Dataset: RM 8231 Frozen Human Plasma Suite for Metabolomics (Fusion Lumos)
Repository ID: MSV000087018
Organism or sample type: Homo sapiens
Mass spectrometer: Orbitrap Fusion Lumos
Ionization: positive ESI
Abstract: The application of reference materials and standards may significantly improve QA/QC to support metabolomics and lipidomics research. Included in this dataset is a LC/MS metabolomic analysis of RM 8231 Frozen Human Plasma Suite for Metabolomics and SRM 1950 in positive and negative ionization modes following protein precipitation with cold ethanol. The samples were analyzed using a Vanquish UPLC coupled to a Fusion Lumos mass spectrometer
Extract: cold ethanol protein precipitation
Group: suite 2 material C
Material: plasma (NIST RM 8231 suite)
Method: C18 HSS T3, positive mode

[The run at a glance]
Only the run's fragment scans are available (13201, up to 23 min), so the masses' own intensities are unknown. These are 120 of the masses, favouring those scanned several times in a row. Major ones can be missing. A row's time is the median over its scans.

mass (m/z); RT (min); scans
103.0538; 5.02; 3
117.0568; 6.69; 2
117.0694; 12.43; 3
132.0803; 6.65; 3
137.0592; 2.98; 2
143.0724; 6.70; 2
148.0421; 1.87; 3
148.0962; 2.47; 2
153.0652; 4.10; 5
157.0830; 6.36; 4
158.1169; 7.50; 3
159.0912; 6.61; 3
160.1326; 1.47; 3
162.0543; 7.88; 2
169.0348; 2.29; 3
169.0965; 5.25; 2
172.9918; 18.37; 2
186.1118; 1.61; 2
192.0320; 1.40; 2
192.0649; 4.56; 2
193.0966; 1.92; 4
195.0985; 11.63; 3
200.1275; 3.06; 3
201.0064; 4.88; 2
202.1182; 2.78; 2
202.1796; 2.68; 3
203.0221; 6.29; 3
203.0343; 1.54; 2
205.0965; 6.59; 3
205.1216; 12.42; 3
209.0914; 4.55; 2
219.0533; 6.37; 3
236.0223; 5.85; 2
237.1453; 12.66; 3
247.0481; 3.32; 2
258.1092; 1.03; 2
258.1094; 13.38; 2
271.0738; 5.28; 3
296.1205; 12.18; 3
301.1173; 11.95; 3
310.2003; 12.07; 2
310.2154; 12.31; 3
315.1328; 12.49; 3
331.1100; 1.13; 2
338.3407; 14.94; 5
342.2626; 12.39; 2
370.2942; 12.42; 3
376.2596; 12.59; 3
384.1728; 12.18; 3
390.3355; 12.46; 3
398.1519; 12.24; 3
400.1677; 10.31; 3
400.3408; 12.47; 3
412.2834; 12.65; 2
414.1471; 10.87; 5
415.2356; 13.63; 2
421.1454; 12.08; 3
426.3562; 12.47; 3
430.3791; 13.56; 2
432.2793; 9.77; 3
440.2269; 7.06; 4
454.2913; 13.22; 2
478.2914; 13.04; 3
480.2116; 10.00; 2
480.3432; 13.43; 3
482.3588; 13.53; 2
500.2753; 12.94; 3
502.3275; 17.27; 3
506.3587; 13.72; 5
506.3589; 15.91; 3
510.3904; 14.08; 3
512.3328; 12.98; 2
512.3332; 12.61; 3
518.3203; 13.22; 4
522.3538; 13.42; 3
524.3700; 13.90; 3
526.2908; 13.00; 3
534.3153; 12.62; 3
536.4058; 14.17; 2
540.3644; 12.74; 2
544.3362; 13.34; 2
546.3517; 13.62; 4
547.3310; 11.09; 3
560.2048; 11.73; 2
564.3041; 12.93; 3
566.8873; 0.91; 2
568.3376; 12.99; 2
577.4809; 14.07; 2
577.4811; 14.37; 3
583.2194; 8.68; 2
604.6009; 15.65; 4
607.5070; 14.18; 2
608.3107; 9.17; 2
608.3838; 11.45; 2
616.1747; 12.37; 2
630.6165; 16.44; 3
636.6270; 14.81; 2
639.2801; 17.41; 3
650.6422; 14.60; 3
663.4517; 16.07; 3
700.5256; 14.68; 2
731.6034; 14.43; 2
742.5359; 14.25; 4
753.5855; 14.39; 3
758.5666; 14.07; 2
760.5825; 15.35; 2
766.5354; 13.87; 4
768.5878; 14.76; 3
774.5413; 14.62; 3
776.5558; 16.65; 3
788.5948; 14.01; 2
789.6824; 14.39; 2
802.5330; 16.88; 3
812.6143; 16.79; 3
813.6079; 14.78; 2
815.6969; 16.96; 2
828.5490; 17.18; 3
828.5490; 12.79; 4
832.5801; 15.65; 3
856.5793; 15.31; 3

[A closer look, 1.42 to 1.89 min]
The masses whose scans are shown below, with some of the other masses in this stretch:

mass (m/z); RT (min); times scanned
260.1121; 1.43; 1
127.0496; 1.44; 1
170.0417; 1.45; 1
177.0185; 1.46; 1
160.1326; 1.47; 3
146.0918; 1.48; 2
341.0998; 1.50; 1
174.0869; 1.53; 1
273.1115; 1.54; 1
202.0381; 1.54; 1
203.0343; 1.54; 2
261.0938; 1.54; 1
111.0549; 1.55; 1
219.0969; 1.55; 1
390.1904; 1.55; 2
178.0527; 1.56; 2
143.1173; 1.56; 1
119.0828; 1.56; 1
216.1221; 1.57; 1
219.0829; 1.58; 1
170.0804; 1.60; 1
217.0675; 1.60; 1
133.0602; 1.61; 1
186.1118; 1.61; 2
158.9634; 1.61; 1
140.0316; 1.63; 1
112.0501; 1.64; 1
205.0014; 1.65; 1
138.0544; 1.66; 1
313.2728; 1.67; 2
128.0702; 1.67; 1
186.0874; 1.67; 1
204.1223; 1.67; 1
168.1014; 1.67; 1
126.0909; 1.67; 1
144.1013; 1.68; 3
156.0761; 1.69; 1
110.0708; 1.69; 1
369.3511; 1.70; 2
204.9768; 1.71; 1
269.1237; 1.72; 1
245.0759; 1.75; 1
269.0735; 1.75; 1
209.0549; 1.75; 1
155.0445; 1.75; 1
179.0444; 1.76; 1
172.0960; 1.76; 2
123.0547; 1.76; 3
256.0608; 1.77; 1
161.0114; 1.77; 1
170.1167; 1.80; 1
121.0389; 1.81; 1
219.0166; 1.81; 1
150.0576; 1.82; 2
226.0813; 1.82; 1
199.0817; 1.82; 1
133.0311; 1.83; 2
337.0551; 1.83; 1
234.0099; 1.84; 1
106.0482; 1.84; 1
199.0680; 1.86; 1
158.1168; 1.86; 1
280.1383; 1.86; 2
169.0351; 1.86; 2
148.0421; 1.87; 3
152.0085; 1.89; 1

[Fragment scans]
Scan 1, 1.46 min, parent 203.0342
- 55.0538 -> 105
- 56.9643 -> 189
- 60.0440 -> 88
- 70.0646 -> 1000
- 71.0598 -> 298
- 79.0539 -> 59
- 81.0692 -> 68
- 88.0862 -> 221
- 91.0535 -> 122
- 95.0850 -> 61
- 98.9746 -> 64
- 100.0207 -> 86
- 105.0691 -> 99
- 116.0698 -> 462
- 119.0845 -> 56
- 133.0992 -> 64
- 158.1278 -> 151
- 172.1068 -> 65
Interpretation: Low-mass fragments fit 71.0598 C3H7N2+, 70.0646 C4H8N+, 60.0440 C2H6NO+. Possible markers: 70.0646 (proline immonium). No confident formula. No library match.

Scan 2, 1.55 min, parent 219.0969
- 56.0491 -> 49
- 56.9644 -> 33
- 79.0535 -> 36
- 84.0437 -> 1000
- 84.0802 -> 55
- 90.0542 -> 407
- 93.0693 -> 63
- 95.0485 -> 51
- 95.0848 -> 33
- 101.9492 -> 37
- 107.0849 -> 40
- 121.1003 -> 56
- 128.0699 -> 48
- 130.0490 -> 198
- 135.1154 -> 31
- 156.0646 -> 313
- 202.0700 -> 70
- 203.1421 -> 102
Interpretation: Formula C8H14N2O5, ion [M+H]+. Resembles Gamma-Glutamylalanine (CC(NC(=O)CCC(N)C(=O)O)C(=O)O) but not peak for peak; possibly an isomer. Compound class: Carboxylic acids and derivatives.
Assigned peaks:
56.0491: C3H6N+
84.0437: C4H6NO+
84.0802: C5H10N+
90.0542: C3H8NO2+
128.0699: C6H10NO2+ loss of C2H5NO3
130.0490: C5H8NO3+ loss of C3H7NO2
156.0646: C7H10NO3+ loss of CH5NO2
202.0700: C8H12NO5+ loss of NH3

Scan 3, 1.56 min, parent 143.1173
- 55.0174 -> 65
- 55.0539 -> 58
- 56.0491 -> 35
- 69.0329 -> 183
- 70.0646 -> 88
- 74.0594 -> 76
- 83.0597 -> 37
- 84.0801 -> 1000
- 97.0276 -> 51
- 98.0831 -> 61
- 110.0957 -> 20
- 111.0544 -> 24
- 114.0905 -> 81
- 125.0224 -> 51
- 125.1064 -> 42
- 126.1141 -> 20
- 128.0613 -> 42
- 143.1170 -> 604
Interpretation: The ion is C7H15N2O+. Estimated probability 0.99.
Assigned peaks:
55.0174: C3H3O+ loss of C4H12N2
55.0539: C4H7+ loss of C3H8N2O
69.0329: C4H5O+ loss of C3H10N2
70.0646: C4H8N+ loss of C3H7NO
74.0594: C3H8NO+ loss of C4H7N
84.0801: C5H10N+ loss of C2H5NO
114.0905: C6H12NO+ loss of CH3N
125.1064: C7H13N2+ loss of H2O
143.1170: C7H15N2O+ precursor

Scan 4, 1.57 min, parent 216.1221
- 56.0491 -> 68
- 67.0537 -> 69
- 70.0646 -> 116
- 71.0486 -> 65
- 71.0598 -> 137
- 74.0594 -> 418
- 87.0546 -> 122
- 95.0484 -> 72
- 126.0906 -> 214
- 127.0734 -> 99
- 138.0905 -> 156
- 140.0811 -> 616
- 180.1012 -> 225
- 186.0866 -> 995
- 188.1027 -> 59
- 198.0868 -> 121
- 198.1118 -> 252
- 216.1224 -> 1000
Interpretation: The ion is C10H18NO4+. Estimated probability 0.99.
Assigned peaks:
56.0491: C3H6N+
67.0537: C5H7+
70.0646: C4H8N+
71.0486: C4H7O+
74.0594: C3H8NO+
95.0484: C6H7O+
126.0906: C7H12NO+ loss of C3H6O3
138.0905: C8H12NO+ loss of C2H6O3
180.1012: C10H14NO2+ loss of 2 H2O
198.0868: C10H14O4+•
198.1118: C10H16NO3+ loss of H2O
216.1224: C10H18NO4+ precursor

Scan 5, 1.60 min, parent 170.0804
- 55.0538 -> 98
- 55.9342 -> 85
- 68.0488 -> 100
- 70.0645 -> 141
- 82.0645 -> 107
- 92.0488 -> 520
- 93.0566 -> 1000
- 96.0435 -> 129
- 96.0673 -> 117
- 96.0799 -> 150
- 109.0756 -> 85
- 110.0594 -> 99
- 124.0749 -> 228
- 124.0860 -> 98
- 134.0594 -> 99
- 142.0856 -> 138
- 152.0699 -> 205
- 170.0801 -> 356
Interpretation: The ion is C8H12NO3+. Estimated probability 0.99.
Assigned peaks:
55.0538: C4H7+
68.0488: C4H6N+
70.0645: C4H8N+
82.0645: C5H8N+ loss of C3H4O3
92.0488: C6H6N+ loss of C2H6O3
93.0566: C6H7N+•
96.0435: C5H6NO+ loss of C3H6O2
96.0799: C6H10N+ loss of C2H2O3
110.0594: C6H8NO+ loss of C2H4O2
124.0749: C7H10NO+ loss of CH2O2
134.0594: C8H8NO+ loss of 2 H2O
142.0856: C7H12NO2+ loss of CO
152.0699: C8H10NO2+ loss of H2O
170.0801: C8H12NO3+ precursor
Candidates for C8H11NO3 [M+H]+, with the chance of each:
pyridoxine, Cc1ncc(CO)c(CO)c1O, p=0.12
2-hydroxy-1-[1-(2-hydroxyethyl)pyrrol-2-yl]ethanone, O=C(CO)c1cccn1CCO, p=0.06
7-(hydroxymethyl)-2,3-dihydro-1H-pyrrolizine-1,2-diol, OCc1ccn2c1C(O)C(O)C2, p=0.04
not listed, p=0.78

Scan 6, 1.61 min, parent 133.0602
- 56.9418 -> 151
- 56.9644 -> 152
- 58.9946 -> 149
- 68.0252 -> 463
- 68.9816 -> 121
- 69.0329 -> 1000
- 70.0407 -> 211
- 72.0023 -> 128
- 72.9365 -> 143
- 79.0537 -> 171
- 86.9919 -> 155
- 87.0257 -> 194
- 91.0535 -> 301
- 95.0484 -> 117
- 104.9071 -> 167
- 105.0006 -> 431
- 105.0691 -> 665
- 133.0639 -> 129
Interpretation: Best ion formula, uncertain: C4H9N2O3+.

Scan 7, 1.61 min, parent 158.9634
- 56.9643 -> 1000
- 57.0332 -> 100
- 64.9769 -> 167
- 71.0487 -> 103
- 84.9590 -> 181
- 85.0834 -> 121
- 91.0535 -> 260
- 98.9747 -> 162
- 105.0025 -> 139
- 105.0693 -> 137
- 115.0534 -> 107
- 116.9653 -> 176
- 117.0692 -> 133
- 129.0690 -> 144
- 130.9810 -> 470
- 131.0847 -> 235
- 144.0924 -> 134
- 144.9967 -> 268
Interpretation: No confident formula. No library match.

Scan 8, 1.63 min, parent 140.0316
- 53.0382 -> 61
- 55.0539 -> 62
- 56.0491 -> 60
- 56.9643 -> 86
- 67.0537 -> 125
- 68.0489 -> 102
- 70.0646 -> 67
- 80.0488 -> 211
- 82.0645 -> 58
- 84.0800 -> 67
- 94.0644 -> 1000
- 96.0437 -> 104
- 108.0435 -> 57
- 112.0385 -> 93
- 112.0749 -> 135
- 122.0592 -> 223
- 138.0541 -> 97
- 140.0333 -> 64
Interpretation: Best ion formula, uncertain: C6H6NO3+. Much of the strong signal is not assigned to this ion.

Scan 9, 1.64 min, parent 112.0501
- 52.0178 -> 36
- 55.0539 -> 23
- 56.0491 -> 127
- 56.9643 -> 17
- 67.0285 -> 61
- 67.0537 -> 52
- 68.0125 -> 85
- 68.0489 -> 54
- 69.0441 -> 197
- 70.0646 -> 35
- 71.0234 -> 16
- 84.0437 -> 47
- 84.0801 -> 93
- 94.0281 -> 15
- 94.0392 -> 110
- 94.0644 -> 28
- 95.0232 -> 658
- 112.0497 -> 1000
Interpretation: [M+H]+ of C4H5N3O. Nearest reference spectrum Cytosine, N=c1ccnc(O)[nH]1; the fit is partial, so an isomer is as likely.
Assigned peaks:
52.0178: C3H2N+ loss of CH4N2O
67.0285: C3H3N2+ loss of CH3NO
68.0125: C3H2NO+ loss of CH4N2
69.0441: C3H5N2+ loss of HNCO
71.0234: C2H3N2O+ loss of C2H3N
94.0392: C4H4N3+ loss of H2O
95.0232: C4H3N2O+ loss of NH3
112.0497: C4H6N3O+ precursor

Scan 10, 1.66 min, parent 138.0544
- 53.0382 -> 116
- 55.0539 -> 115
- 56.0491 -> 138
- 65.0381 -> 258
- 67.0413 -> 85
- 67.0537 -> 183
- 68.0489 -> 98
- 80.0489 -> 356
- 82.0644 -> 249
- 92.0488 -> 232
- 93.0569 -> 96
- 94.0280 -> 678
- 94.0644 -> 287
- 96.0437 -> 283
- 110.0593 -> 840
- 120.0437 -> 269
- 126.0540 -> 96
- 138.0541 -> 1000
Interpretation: The ion is C7H8NO2+. Estimated probability 0.99.
Assigned peaks:
53.0382: C4H5+ loss of C3H3NO2
55.0539: C4H7+ loss of C3HNO2
56.0491: C3H6N+ loss of C4H2O2
65.0381: C5H5+ loss of C2H3NO2
67.0537: C5H7+ loss of C2HNO2
68.0489: C4H6N+ loss of C3H2O2
80.0489: C5H6N+ loss of C2H2O2
82.0644: C5H8N+ loss of C2O2
92.0488: C6H6N+ loss of CH2O2
93.0569: C6H7N+•
94.0280: C5H4NO+ loss of C2H4O
94.0644: C6H8N+ loss of CO2
96.0437: C5H6NO+ loss of C2H2O
110.0593: C6H8NO+ loss of CO
120.0437: C7H6NO+ loss of H2O
138.0541: C7H8NO2+ precursor

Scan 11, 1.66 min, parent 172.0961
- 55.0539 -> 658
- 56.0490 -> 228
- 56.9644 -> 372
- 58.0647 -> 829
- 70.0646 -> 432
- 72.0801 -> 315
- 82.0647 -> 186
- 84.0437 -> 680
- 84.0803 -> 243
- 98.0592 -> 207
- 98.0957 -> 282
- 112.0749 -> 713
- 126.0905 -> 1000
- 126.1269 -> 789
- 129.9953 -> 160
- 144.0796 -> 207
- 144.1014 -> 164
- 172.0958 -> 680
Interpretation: The ion is C8H14NO3+. Estimated probability 0.98.
Assigned peaks:
55.0539: C4H7+
56.0490: C3H6N+
58.0647: C3H8N+
70.0646: C4H8N+
72.0801: C4H10N+
82.0647: C5H8N+ loss of C3H6O3
84.0437: C4H6NO+ loss of C4H8O2
84.0803: C5H10N+ loss of C3H4O3
98.0592: C5H8NO+ loss of C3H6O2
98.0957: C6H12N+ loss of C2H2O3
112.0749: C6H10NO+ loss of C2H4O2
126.0905: C7H12NO+ loss of CH2O2
144.1014: C7H14NO2+ loss of CO
172.0958: C8H14NO3+ precursor

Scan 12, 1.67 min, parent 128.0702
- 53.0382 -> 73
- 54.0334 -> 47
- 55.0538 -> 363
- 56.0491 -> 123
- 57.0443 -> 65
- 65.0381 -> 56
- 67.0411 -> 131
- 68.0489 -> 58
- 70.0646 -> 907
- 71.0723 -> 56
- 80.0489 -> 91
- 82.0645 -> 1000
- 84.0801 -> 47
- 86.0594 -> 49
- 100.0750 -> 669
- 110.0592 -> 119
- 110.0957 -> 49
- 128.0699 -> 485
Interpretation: The ion is C6H10NO2+. Estimated probability 0.99.
Assigned peaks:
53.0382: C4H5+ loss of C2H5NO2
54.0334: C3H4N+ loss of C3H6O2
55.0538: C4H7+ loss of C2H3NO2
56.0491: C3H6N+ loss of C3H4O2
65.0381: C5H5+ loss of CH5NO2
68.0489: C4H6N+ loss of C2H4O2
70.0646: C4H8N+ loss of C2H2O2
80.0489: C5H6N+ loss of CH4O2
82.0645: C5H8N+ loss of CH2O2
84.0801: C5H10N+ loss of CO2
86.0594: C4H8NO+ loss of C2H2O
100.0750: C5H10NO+ loss of CO
110.0592: C6H8NO+ loss of H2O
128.0699: C6H10NO2+ precursor

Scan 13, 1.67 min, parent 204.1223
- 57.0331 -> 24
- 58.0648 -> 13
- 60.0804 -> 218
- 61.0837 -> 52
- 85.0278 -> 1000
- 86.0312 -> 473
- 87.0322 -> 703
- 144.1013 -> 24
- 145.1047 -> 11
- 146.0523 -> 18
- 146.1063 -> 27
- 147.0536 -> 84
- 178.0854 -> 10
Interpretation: The ion is C9H18NO4+. Estimated probability 1.00.
Assigned peaks:
60.0804: C3H10N+
85.0278: C4H5O2+

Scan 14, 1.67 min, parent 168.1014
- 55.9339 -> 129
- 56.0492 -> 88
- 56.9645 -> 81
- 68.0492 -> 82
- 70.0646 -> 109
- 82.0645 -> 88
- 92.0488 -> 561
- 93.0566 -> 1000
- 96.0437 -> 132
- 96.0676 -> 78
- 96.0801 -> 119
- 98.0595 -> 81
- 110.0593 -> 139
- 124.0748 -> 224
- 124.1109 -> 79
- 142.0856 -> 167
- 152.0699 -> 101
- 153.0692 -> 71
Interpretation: Ion C9H14NO2+, likely [M+H]+ of C9H13NO2; structure open. Estimated probability 0.75.
Assigned peaks:
56.0492: C3H6N+
68.0492: C4H6N+
70.0646: C4H8N+ loss of C5H6O2
82.0645: C5H8N+ loss of C4H6O2
92.0488: C6H6N+ loss of C3H8O2
93.0566: C6H7N+•
96.0437: C5H6NO+ loss of C4H8O
96.0801: C6H10N+ loss of C3H4O2
98.0595: C5H8NO+ loss of C4H6O
110.0593: C6H8NO+ loss of C3H6O
124.0748: C7H10NO+ loss of C2H4O
124.1109: C8H14N+ loss of CO2
142.0856: C7H12NO2+ loss of C2H2
152.0699: C8H10NO2+ loss of CH4

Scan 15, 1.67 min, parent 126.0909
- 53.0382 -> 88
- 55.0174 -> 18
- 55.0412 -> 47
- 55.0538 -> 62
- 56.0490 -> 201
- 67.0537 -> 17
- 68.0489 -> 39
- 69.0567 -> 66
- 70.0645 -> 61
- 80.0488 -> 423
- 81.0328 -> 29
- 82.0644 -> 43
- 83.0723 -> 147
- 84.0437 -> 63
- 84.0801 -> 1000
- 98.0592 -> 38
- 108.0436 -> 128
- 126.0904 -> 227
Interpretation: The ion is C7H12NO+. Estimated probability 1.00.
Assigned peaks:
53.0382: C4H5+ loss of C3H7NO
55.0538: C4H7+ loss of C3H5NO
56.0490: C3H6N+ loss of C4H6O
70.0645: C4H8N+ loss of C3H4O
80.0488: C5H6N+ loss of C2H6O
82.0644: C5H8N+ loss of C2H4O
84.0437: C4H6NO+ loss of C3H6
84.0801: C5H10N+ loss of C2H2O
126.0904: C7H12NO+ precursor

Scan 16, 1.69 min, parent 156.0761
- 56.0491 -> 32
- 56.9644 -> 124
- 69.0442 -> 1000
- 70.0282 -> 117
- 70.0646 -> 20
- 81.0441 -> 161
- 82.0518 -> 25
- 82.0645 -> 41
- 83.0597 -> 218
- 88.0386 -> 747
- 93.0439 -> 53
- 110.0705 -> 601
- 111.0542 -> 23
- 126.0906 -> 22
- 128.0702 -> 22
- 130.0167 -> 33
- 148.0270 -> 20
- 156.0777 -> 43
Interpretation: Level 2: 3-(1-Pyrazolyl)-alanine | C6H9N3O2 | [M+H]+ | NC(Cn1cccn1)C(=O)O.
Assigned peaks:
69.0442: C3H5N2+ loss of C3H5NO2
70.0282: C3H4NO+ loss of C3H6N2O
81.0441: C4H5N2+ (piece *Cn1cccn1)
83.0597: C4H7N2+ (piece *Cn1cccn1)
88.0386: C3H6NO2+ loss of C3H4N2
110.0705: C5H8N3+ loss of CH2O2

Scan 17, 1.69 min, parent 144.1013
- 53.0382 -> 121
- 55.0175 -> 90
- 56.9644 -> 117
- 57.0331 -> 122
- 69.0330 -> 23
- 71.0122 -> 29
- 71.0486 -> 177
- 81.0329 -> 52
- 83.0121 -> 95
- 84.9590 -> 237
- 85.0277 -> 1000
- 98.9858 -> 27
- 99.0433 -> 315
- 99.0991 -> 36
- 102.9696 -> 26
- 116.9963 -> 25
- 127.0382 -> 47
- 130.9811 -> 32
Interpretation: The ion is C7H14NO2+. Estimated probability 1.00.
Assigned peaks:
53.0382: C4H5+ loss of C3H9NO2
55.0175: C3H3O+ loss of C4H11NO
57.0331: C3H5O+ loss of C4H9NO
71.0486: C4H7O+ loss of C3H7NO
81.0329: C5H5O+
85.0277: C4H5O2+ loss of C3H9N
99.0433: C5H7O2+ loss of C2H7N
Candidates for C7H14NO2 [M]+, with the chance of each:
4-(trimethylammonio)but-2-enoate, C[N+](C)(C)CC=CC(=O)O, p=0.28
not listed, p=0.72

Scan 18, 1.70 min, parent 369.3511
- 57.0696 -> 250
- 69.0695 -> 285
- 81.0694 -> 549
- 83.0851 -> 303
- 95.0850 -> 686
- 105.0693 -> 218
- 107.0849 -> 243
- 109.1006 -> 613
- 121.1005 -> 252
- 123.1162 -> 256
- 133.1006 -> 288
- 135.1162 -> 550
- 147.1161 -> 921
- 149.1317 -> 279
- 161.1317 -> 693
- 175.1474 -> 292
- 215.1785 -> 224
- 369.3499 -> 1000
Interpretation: The ion is C27H45+. Estimated probability 1.00. Likely class: Steroids and steroid derivatives.
Assigned peaks:
57.0696: C4H9+
69.0695: C5H9+
81.0694: C6H9+
83.0851: C6H11+
95.0850: C7H11+
105.0693: C8H9+
107.0849: C8H11+
109.1006: C8H13+
121.1005: C9H13+
123.1162: C9H15+
133.1006: C10H13+
135.1162: C10H15+
147.1161: C11H15+
149.1317: C11H17+
161.1317: C12H17+
175.1474: C13H19+
215.1785: C16H23+
369.3499: C27H45+ precursor

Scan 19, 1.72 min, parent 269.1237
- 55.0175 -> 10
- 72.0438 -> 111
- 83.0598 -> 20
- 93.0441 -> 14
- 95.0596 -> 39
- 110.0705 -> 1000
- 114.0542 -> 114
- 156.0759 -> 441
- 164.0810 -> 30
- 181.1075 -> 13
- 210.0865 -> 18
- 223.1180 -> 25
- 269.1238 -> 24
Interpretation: Level 2: N-Acetyl-L-carnosine | C11H16N4O4 | [M+H]+ | CC(=O)NCCC(=O)NC(Cc1cnc[nH]1)C(=O)O. Belongs to Peptidomimetics.
Assigned peaks:
72.0438: C3H6NO+
83.0598: C4H7N2+ (piece *Cc1cnc[nH]1)
93.0441: C5H5N2+
95.0596: C5H7N2+
110.0705: C5H8N3+ histidine immonium
114.0542: C5H8NO2+ (piece *C(=O)CCNC(C)=O)
156.0759: C6H10N3O2+ (piece *NC(Cc1cnc[nH]1)C(=O)O)
164.0810: C8H10N3O+
181.1075: C8H13N4O+ loss of C3H4O3
210.0865: C9H12N3O3+ (piece *CCC(=O)NC(Cc1cnc[nH]1)C(=O)O)
223.1180: C10H15N4O2+ loss of CH2O2
269.1238: C11H17N4O4+ precursor

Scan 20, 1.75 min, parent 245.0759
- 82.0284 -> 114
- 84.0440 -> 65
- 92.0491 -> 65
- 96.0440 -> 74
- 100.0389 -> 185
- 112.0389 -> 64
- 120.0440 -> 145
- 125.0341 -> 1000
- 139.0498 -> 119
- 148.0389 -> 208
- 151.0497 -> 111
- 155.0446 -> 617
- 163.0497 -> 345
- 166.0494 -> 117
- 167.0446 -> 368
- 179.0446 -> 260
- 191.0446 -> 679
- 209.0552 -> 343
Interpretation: Putatively Pseudouridine (C9H12N2O6, [M+H]+): OCC1OC(c2cnc(O)nc2O)C(O)C1O. Class: Nucleosides, nucleotides, and analogues > Nucleoside and nucleotide analogues.
Assigned peaks:
82.0284: C4H4NO+
84.0440: C4H6NO+
92.0491: C6H6N+
96.0440: C5H6NO+
100.0389: C4H6NO2+
112.0389: C5H6NO2+
120.0440: C7H6NO+
125.0341: C5H5N2O2+
139.0498: C6H7N2O2+
148.0389: C8H6NO2+
151.0497: C7H7N2O2+ loss of C2H6O4
155.0446: C6H7N2O3+ loss of C3H6O3
163.0497: C8H7N2O2+
166.0494: C8H8NO3+ loss of CH5NO3
167.0446: C7H7N2O3+ loss of C2H6O3
179.0446: C8H7N2O3+
191.0446: C9H7N2O3+ loss of 3 H2O
209.0552: C9H9N2O4+ loss of 2 H2O

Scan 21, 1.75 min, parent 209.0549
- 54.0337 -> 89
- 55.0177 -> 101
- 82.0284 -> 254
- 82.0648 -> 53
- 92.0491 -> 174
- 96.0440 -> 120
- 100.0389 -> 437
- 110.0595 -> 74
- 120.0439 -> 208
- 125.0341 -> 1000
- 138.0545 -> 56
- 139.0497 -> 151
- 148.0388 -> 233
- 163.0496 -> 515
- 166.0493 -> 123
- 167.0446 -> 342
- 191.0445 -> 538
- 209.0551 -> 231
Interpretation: Elutes with scan 20, and together they fit one molecule, C9H12N2O6, as [M+H]+ there and [M+H-2H2O]+ here. That would make the ion C9H9N2O4+.
Assigned peaks:
54.0337: C3H4N+
55.0177: C3H3O+
82.0284: C4H4NO+
92.0491: C6H6N+
96.0440: C5H6NO+
100.0389: C4H6NO2+
110.0595: C6H8NO+ loss of C3HNO3
120.0439: C7H6NO+ loss of C2H3NO3
125.0341: C5H5N2O2+ loss of C4H4O2
138.0545: C7H8NO2+ loss of C2HNO2
139.0497: C6H7N2O2+ loss of C3H2O2
148.0388: C8H6NO2+ loss of CH3NO2
163.0496: C8H7N2O2+ loss of CH2O2
166.0493: C8H8NO3+ loss of HNCO
167.0446: C7H7N2O3+ loss of C2H2O
191.0445: C9H7N2O3+ loss of H2O
209.0551: C9H9N2O4+ precursor

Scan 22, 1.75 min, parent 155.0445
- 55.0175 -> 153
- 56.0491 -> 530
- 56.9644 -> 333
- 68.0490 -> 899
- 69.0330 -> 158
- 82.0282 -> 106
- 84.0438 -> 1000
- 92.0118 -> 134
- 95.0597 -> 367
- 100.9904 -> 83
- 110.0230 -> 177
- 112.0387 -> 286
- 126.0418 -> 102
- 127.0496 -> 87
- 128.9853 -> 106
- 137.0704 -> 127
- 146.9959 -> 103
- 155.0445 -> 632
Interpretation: The ion is C6H7N2O3+. Estimated probability 1.00.
Assigned peaks:
55.0175: C3H3O+
56.0491: C3H6N+ loss of C3HNO3
68.0490: C4H6N+ loss of C2HNO3
69.0330: C4H5O+ loss of C2H2N2O2
82.0282: C4H4NO+ loss of C2H3NO2
84.0438: C4H6NO+ loss of C2HNO2
110.0230: C5H4NO2+ loss of CH3NO
112.0387: C5H6NO2+ loss of HNCO
126.0418: C5H6N2O2+•
127.0496: C5H7N2O2+ loss of CO
155.0445: C6H7N2O3+ precursor

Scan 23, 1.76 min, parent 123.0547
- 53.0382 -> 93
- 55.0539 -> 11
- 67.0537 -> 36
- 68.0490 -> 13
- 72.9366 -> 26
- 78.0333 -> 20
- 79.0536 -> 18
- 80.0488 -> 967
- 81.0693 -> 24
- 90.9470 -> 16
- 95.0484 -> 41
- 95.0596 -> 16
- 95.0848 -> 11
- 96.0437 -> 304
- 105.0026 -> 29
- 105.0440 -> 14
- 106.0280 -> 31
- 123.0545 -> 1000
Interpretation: [M+H]+, C6H6N2O, NC(=O)c1cccnc1, Nicotinamide [level 2].
Assigned peaks:
53.0382: C4H5+ loss of C2H2N2O
68.0490: C4H6N+ loss of C2HNO
78.0333: C5H4N+ loss of CH3NO
80.0488: C5H6N+ loss of HNCO
96.0437: C5H6NO+ loss of HCN
105.0440: C6H5N2+ loss of H2O
106.0280: C6H4NO+ loss of NH3
123.0545: C6H7N2O+ precursor

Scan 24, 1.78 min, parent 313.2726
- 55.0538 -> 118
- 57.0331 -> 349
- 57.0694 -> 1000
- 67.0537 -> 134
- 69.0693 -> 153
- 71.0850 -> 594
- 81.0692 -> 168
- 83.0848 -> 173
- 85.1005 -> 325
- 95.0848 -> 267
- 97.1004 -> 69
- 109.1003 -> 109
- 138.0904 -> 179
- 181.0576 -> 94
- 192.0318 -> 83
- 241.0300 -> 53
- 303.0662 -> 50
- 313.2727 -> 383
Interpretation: [M+H-H2O]+ of MG 16:0, C19H38O4. Estimated probability 0.90.
Assigned peaks:
55.0538: C4H7+
57.0331: C3H5O+
57.0694: C4H9+
67.0537: C5H7+
69.0693: C5H9+
71.0850: C5H11+
81.0692: C6H9+
83.0848: C6H11+
85.1005: C6H13+
95.0848: C7H11+
97.1004: C7H13+
109.1003: C8H13+
313.2727: C19H37O3+ precursor

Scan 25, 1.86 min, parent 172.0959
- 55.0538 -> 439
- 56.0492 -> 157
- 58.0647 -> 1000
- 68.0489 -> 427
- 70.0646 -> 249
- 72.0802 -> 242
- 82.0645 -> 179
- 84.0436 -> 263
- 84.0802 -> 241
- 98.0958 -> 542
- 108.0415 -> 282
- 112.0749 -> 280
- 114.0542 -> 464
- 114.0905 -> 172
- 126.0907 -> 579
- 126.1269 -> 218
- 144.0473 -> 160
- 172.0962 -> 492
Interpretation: Ion C8H14NO3+, likely [M+H]+ of C8H13NO3; structure open. Estimated probability 0.78.
Assigned peaks:
55.0538: C4H7+
56.0492: C3H6N+
58.0647: C3H8N+
68.0489: C4H6N+
70.0646: C4H8N+
72.0802: C4H10N+
82.0645: C5H8N+ loss of C3H6O3
84.0436: C4H6NO+ loss of C4H8O2
84.0802: C5H10N+ loss of C3H4O3
98.0958: C6H12N+ loss of C2H2O3
112.0749: C6H10NO+ loss of C2H4O2
114.0542: C5H8NO2+ loss of C3H6O
114.0905: C6H12NO+ loss of C2H2O2
126.0907: C7H12NO+ loss of CH2O2
172.0962: C8H14NO3+ precursor

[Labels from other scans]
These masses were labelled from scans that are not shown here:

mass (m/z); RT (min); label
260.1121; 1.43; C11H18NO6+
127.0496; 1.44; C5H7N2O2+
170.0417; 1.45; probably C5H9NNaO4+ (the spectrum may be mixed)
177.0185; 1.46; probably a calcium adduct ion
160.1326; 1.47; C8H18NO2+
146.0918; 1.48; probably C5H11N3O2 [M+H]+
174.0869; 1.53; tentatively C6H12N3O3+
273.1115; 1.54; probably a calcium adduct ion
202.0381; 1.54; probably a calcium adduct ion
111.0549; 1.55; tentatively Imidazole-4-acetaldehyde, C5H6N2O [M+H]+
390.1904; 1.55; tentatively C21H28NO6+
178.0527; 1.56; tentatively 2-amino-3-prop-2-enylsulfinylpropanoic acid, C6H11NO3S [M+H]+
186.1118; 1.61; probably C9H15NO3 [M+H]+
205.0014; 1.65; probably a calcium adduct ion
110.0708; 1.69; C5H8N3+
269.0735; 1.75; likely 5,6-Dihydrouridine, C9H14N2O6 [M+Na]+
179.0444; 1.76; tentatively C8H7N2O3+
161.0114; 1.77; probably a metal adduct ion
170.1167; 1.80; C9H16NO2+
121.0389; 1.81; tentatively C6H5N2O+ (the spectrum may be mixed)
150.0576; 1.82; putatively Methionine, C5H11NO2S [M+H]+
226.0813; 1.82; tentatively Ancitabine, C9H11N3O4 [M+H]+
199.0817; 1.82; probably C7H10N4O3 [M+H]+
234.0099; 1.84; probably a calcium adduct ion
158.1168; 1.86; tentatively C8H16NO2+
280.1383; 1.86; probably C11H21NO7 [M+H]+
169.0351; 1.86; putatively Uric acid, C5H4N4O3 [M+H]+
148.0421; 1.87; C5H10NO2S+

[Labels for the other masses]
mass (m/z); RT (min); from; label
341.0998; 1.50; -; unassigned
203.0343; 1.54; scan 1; unassigned
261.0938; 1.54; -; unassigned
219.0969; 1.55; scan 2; tentatively Gamma-Glutamylalanine or an isomer, C8H14N2O5 [M+H]+
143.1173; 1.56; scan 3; C7H15N2O+
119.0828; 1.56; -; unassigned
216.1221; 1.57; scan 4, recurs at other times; C10H18NO4+ (perhaps background, or a peak's tail)
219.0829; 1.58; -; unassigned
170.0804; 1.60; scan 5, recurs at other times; C8H12NO3+ (perhaps background, or a peak's tail)
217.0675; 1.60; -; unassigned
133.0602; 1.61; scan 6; tentatively C4H9N2O3+
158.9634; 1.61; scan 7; unassigned
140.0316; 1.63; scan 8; tentatively C6H6NO3+ (the spectrum may be mixed)
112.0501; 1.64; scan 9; tentatively Cytosine or an isomer, C4H5N3O [M+H]+
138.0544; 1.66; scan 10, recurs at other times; C7H8NO2+ (perhaps background, or a peak's tail)
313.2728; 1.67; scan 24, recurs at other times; MG 16:0, C19H38O4 [M+H-H2O]+ (perhaps background, or a peak's tail)
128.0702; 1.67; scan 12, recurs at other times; C6H10NO2+ (perhaps background, or a peak's tail)
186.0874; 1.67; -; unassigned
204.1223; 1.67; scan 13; C9H18NO4+
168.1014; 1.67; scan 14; probably C9H13NO2 [M+H]+
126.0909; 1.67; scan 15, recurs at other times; C7H12NO+ (perhaps background, or a peak's tail)
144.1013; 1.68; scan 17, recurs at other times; C7H14NO2+ (perhaps background, or a peak's tail)
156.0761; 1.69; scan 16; putatively 3-(1-Pyrazolyl)-alanine, C6H9N3O2 [M+H]+
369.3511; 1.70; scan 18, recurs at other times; C27H45+ (perhaps background, or a peak's tail)
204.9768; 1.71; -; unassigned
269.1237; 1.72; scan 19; putatively N-Acetyl-L-carnosine, C11H16N4O4 [M+H]+
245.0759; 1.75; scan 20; putatively Pseudouridine, C9H12N2O6 [M+H]+
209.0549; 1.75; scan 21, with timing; probably [M+H-2H2O]+ of the molecule that gives 245.0759 (putatively Pseudouridine)
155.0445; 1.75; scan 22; C6H7N2O3+
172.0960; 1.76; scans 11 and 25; probably C8H13NO3 [M+H]+
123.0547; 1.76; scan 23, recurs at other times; putatively Nicotinamide, C6H6N2O [M+H]+ (perhaps background, or a peak's tail)
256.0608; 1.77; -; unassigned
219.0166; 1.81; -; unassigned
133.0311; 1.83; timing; probably [M+H-NH3]+ of the molecule that gives 150.0576 (putatively Methionine)
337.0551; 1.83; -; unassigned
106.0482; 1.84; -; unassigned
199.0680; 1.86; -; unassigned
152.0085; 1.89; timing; probably [M+H-NH3]+ of the molecule that gives 169.0351 (putatively Uric acid)

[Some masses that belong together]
- At 1.75 min, 2 masses probably come from one molecule, putatively Pseudouridine (C9H12N2O6): 245.0759 [M+H]+ and 209.0549 [M+H-2H2O]+.
- At 1.82 min, 2 masses probably come from one molecule, putatively Methionine (C5H11NO2S): 150.0576 [M+H]+ and 133.0311 [M+H-NH3]+.
- At 1.86 min, 2 masses probably come from one molecule, putatively Uric acid (C5H4N4O3): 169.0351 [M+H]+ and 152.0085 [M+H-NH3]+.